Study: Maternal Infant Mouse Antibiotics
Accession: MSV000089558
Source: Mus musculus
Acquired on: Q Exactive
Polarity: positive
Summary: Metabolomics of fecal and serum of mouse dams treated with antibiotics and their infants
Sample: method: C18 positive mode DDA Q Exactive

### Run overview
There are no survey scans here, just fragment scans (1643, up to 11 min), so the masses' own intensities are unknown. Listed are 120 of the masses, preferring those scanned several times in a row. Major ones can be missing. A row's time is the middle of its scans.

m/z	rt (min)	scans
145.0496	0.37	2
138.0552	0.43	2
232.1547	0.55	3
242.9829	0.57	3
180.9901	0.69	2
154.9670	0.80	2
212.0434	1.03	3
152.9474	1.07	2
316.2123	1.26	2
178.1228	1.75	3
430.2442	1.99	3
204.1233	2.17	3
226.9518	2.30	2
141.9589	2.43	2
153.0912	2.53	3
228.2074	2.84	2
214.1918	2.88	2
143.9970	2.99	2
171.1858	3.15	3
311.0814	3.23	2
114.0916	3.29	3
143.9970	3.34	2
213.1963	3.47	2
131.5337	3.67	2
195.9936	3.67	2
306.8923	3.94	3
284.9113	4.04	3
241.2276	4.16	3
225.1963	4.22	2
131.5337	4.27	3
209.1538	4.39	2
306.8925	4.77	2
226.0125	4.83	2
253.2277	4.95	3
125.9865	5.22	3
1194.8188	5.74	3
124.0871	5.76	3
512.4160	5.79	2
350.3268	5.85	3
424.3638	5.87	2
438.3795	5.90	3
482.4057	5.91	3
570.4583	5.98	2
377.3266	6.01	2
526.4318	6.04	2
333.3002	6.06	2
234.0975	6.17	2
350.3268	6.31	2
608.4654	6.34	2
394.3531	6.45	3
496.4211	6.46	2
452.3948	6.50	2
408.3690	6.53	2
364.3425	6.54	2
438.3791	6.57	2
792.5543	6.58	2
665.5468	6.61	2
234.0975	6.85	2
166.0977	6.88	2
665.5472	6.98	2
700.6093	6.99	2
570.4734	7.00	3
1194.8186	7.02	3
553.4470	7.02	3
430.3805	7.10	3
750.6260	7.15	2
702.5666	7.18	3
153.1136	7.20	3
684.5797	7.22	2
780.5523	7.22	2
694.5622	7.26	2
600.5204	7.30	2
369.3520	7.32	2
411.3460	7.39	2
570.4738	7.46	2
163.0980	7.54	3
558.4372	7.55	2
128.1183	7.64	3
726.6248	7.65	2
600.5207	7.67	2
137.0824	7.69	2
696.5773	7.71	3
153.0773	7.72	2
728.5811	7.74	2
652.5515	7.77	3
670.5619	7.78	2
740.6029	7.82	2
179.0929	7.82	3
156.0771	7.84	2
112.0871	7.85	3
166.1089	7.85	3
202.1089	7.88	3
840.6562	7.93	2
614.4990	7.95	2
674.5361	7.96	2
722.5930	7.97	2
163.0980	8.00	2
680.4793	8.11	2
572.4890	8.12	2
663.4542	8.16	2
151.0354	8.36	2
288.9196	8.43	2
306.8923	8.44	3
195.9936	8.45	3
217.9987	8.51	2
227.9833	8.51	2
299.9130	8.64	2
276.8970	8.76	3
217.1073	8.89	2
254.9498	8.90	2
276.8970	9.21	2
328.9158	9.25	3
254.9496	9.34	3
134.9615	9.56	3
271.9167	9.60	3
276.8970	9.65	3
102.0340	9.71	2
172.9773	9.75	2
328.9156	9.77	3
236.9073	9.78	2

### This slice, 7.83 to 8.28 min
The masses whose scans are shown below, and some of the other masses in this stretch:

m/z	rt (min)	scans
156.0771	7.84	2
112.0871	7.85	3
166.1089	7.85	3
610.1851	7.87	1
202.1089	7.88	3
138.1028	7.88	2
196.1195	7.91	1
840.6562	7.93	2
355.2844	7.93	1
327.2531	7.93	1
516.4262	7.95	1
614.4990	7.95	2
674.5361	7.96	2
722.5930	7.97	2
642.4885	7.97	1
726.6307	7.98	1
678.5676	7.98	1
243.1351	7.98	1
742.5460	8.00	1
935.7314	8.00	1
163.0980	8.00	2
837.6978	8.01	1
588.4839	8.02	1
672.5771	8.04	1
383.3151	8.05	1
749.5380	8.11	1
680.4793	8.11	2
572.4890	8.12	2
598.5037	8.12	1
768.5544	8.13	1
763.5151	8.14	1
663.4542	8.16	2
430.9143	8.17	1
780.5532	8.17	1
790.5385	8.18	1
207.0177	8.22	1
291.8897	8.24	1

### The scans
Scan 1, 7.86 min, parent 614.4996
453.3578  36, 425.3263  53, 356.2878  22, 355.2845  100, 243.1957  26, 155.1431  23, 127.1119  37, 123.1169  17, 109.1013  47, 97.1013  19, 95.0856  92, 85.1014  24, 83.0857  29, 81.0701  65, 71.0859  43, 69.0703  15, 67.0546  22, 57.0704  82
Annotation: Ion formula probably C35H68NO7+.
Assigned peaks: 57.0704: C4H9+ | 67.0546: C5H7+ | 69.0703: C5H9+ | 71.0859: C5H11+ | 81.0701: C6H9+ | 83.0857: C6H11+ | 85.1014: C6H13+ | 95.0856: C7H11+ | 97.1013: C7H13+ | 109.1013: C8H13+ | 123.1169: C9H15+ | 127.1119: C8H15O+ | 155.1431: C10H19O+ | 243.1957: C14H27O3+ | 355.2845: C21H39O4+ | 425.3263: C25H45O5+ | 453.3578: C27H49O5+

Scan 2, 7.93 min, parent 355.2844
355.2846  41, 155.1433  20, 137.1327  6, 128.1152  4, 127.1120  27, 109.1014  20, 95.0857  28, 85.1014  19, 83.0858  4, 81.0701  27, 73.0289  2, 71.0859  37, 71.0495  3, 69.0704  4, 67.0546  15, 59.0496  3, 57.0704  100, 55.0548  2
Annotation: Ion formula C21H39O4+; adduct and structure open. Possibly formed in the source. (p = 0.98).
Assigned peaks: 57.0704: C4H9+ | 67.0546: C5H7+ | 69.0704: C5H9+ | 71.0859: C5H11+ | 81.0701: C6H9+ | 85.1014: C6H13+ | 95.0857: C7H11+ | 109.1014: C8H13+ | 127.1120: C8H15O+ | 137.1327: C10H17+ | 155.1433: C10H19O+ | 355.2846: C21H39O4+ precursor

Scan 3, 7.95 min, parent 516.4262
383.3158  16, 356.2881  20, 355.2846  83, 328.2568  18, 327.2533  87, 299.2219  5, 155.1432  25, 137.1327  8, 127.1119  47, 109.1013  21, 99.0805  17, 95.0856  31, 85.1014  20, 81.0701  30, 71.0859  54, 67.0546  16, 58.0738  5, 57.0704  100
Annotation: Likely formula C29H54O6 ([M+NH4]+, ion C29H58NO6+). (p = 0.96). Class: Glycerolipids.
Assigned peaks: 57.0704: C4H9+ | 67.0546: C5H7+ | 71.0859: C5H11+ | 81.0701: C6H9+ | 85.1014: C6H13+ | 95.0856: C7H11+ | 99.0805: C6H11O+ | 109.1013: C8H13+ | 127.1119: C8H15O+ | 137.1327: C10H17+ | 155.1432: C10H19O+ | 299.2219: C17H31O4+ | 327.2533: C19H35O4+ | 355.2846: C21H39O4+ | 383.3158: C23H43O4+

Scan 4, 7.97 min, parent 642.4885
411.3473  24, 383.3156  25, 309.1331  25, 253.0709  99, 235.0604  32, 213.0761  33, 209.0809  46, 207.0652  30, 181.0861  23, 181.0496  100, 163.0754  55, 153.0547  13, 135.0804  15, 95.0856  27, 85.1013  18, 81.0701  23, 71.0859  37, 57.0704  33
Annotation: By mass alone: 153.0547 C8H9O3+, 135.0804 C9H11O+, 95.0856 C7H11+, 85.1013 C6H13+, 81.0701 C6H9+, 71.0859 C5H11+, 57.0704 C4H9+. Formula: undetermined. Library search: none.

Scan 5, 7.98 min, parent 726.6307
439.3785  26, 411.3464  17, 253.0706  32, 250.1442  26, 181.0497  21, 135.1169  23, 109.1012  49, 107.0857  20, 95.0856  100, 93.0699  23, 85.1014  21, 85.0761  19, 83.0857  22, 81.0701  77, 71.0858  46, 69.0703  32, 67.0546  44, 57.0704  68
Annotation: By mass alone: 135.1169 C10H15+, 109.1012 C8H13+, 107.0857 C8H11+, 95.0856 C7H11+, 93.0699 C7H9+, 85.1014 C6H13+, 85.0761 C4H9N2+, 83.0857 C6H11+, 81.0701 C6H9+, 71.0858 C5H11+, 69.0703 C5H9+, 67.0546 C5H7+, 57.0704 C4H9+. Formula: undetermined. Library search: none.

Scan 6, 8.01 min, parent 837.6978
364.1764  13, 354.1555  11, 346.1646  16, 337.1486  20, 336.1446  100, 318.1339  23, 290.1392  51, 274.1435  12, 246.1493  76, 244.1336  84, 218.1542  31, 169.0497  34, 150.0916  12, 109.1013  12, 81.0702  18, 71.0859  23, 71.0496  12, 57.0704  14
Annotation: By mass alone: 169.0497 C8H9O4+, 150.0916 C9H12NO+, 109.1013 C8H13+, 81.0702 C6H9+, 71.0859 C5H11+, 71.0496 C4H7O+, 57.0704 C4H9+. Formula: undetermined. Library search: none.

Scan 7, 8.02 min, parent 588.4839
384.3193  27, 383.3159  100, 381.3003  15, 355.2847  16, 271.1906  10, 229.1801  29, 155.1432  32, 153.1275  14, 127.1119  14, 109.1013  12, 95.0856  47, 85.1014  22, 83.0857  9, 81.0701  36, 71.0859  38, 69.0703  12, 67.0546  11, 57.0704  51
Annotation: Ion formula probably C33H66NO7+.
Assigned peaks: 57.0704: C4H9+ | 67.0546: C5H7+ | 69.0703: C5H9+ | 71.0859: C5H11+ | 81.0701: C6H9+ | 83.0857: C6H11+ | 85.1014: C6H13+ | 95.0856: C7H11+ | 109.1013: C8H13+ | 127.1119: C8H15O+ | 153.1275: C10H17O+ | 155.1432: C10H19O+ | 229.1801: C13H25O3+ | 271.1906: C15H27O4+ | 355.2847: C21H39O4+ | 383.3159: C23H43O4+

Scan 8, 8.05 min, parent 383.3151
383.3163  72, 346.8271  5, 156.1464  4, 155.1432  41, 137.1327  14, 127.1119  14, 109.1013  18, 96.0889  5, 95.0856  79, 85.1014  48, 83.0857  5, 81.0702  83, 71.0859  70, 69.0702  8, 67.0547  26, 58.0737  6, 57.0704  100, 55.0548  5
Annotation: Ion formula C23H43O4+; adduct and structure open. (p = 1.00). Class: Glycerolipids. Possibly formed in the source.
Assigned peaks: 55.0548: C4H7+ | 57.0704: C4H9+ | 67.0547: C5H7+ | 69.0702: C5H9+ | 71.0859: C5H11+ | 81.0702: C6H9+ | 83.0857: C6H11+ | 85.1014: C6H13+ | 95.0856: C7H11+ | 109.1013: C8H13+ | 127.1119: C8H15O+ | 137.1327: C10H17+ | 155.1432: C10H19O+ | 383.3163: C23H43O4+ precursor

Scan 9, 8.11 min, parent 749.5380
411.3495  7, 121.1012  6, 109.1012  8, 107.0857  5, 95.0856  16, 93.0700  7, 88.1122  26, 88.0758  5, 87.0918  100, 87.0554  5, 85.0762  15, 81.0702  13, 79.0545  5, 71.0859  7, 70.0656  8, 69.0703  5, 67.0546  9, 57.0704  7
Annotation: By mass alone: 121.1012 C9H13+, 109.1012 C8H13+, 95.0856 C7H11+, 93.0700 C7H9+, 88.1122 C5H14N+, 87.0918 C4H11N2+, 85.0762 C4H9N2+, 81.0702 C6H9+, 71.0859 C5H11+, 70.0656 C4H8N+, 69.0703 C5H9+, 67.0546 C5H7+, 57.0704 C4H9+. Formula: undetermined. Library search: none.

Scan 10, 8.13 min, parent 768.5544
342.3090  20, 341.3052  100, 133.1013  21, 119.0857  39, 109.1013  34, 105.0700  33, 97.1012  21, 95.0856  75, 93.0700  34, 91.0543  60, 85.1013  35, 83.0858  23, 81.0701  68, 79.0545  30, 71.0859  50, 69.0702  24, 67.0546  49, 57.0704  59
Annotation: Ion formula C43H79NO8P+; adduct and structure open. (p = 0.97). Class: Glycerophospholipids.
Assigned peaks: 57.0704: C4H9+ | 67.0546: C5H7+ | 69.0702: C5H9+ | 71.0859: C5H11+ | 79.0545: C6H7+ | 81.0701: C6H9+ | 83.0858: C6H11+ | 85.1013: C6H13+ | 91.0543: C7H7+ | 93.0700: C7H9+ | 95.0856: C7H11+ | 97.1012: C7H13+ | 105.0700: C8H9+ | 109.1013: C8H13+ | 119.0857: C9H11+ | 133.1013: C10H13+ | 341.3052: C21H41O3+

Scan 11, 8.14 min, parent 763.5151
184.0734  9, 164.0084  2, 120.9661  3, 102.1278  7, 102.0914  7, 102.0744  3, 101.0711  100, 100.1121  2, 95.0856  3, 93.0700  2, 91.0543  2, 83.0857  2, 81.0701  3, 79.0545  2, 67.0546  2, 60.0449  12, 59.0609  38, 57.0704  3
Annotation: By mass alone: 102.1278 C6H16N+, 102.0914 C5H12NO+, 101.0711 C4H9N2O+, 60.0449 C2H6NO+, 59.0609 C2H7N2+. Formula: undetermined. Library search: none.

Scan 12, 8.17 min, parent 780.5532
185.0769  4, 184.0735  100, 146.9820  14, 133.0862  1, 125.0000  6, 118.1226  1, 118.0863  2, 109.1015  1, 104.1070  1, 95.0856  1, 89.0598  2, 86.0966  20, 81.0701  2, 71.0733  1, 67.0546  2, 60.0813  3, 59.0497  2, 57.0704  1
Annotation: Ion formula C44H79NO8P+; adduct and structure open. (p = 1.00). Class: Glycerophospholipids.
Assigned peaks: 86.0966: C5H12N+ | 125.0000: C2H6O4P+ | 184.0735: C5H15NO4P+

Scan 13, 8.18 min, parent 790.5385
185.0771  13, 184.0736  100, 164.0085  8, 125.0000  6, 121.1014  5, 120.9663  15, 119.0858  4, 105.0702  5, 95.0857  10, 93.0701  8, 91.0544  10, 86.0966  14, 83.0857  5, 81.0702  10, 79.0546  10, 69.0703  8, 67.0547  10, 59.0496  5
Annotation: Ion formula probably C43H78NNaO8P+. (p = 0.58).
Assigned peaks: 59.0496: C3H7O+ | 67.0547: C5H7+ | 69.0703: C5H9+ | 79.0546: C6H7+ | 81.0702: C6H9+ | 83.0857: C6H11+ | 86.0966: C5H12N+ | 91.0544: C7H7+ | 93.0701: C7H9+ | 95.0857: C7H11+ | 105.0702: C8H9+ | 119.0858: C9H11+ | 121.1014: C9H13+ | 164.0085: C2H8NNaO4P+

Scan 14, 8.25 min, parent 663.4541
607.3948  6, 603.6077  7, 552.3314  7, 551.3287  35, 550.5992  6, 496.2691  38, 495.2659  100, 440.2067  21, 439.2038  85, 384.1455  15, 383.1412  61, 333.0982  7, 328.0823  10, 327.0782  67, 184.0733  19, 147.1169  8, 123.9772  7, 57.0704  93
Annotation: Likely Tris(2,4-di-tert-butylphenyl)phosphate, CC(C)(C)c1ccc(OP(=O)(Oc2ccc(C(C)(C)C)cc2C(C)(C)C)Oc2ccc(C(C)(C)C)cc2C(C)(C)C)c(C(C)(C)C)c1 (C42H63O4P, [M+H]+). (p = 0.82). Class: Organic phosphoric acids and derivatives.
Assigned peaks: 57.0704: C4H9+ (*C(C)(C)C) | 147.1169: C11H15+ | 327.0782: C18H16O4P+ | 383.1412: C22H24O4P+ | 439.2038: C26H32O4P+ | 495.2659: C30H40O4P+ | 551.3287: C34H48O4P+
Candidates for C42H63O4P [M+H]+, with the chance of each: Tris(2,4-di-tert-butylphenyl)phosphate, CC(C)(C)c1ccc(OP(=O)(Oc2ccc(C(C)(C)C)cc2C(C)(C)C)Oc2ccc(C(C)(C)C)cc2C(C)(C)C)c(C(C)(C)C)c1: 0.82 | none of these: 0.18

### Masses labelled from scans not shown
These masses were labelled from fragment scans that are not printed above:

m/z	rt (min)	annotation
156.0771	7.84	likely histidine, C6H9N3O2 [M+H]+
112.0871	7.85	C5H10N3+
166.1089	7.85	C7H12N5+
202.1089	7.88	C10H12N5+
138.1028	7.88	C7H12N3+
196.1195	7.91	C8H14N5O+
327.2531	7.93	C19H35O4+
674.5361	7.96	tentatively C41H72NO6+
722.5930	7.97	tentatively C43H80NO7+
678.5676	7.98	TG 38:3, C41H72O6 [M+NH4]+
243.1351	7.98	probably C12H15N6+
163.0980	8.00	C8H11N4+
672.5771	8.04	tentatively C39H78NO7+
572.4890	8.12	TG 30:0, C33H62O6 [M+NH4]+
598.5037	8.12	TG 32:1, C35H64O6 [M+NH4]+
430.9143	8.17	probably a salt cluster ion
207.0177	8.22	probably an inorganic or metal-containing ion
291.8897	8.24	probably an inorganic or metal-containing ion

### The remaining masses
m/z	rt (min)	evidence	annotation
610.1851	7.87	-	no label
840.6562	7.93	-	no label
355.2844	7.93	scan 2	C21H39O4+
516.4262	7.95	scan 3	probably C29H54O6 [M+NH4]+
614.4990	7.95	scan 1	tentatively C35H68NO7+
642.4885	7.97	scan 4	no label
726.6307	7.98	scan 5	no label
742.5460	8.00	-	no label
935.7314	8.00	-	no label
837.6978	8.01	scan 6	no label
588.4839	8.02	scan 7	tentatively C33H66NO7+
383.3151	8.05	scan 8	C23H43O4+
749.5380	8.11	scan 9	no label
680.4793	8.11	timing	probably [M+NH4]+ of the molecule that gives 663.4542 (likely Tris(2,4-di-tert-butylphenyl)phosphate), usually a lab contaminant
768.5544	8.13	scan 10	C43H79NO8P+
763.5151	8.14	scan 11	no label
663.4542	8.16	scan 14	likely Tris(2,4-di-tert-butylphenyl)phosphate, C42H63O4P [M+H]+, usually a lab contaminant
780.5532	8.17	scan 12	C44H79NO8P+
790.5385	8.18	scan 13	tentatively C43H78NNaO8P+

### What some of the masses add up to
- At 8.16 min, 2 masses probably come from one molecule, likely Tris(2,4-di-tert-butylphenyl)phosphate (C42H63O4P), usually a lab contaminant: 663.4542 [M+H]+ and 680.4793 [M+NH4]+.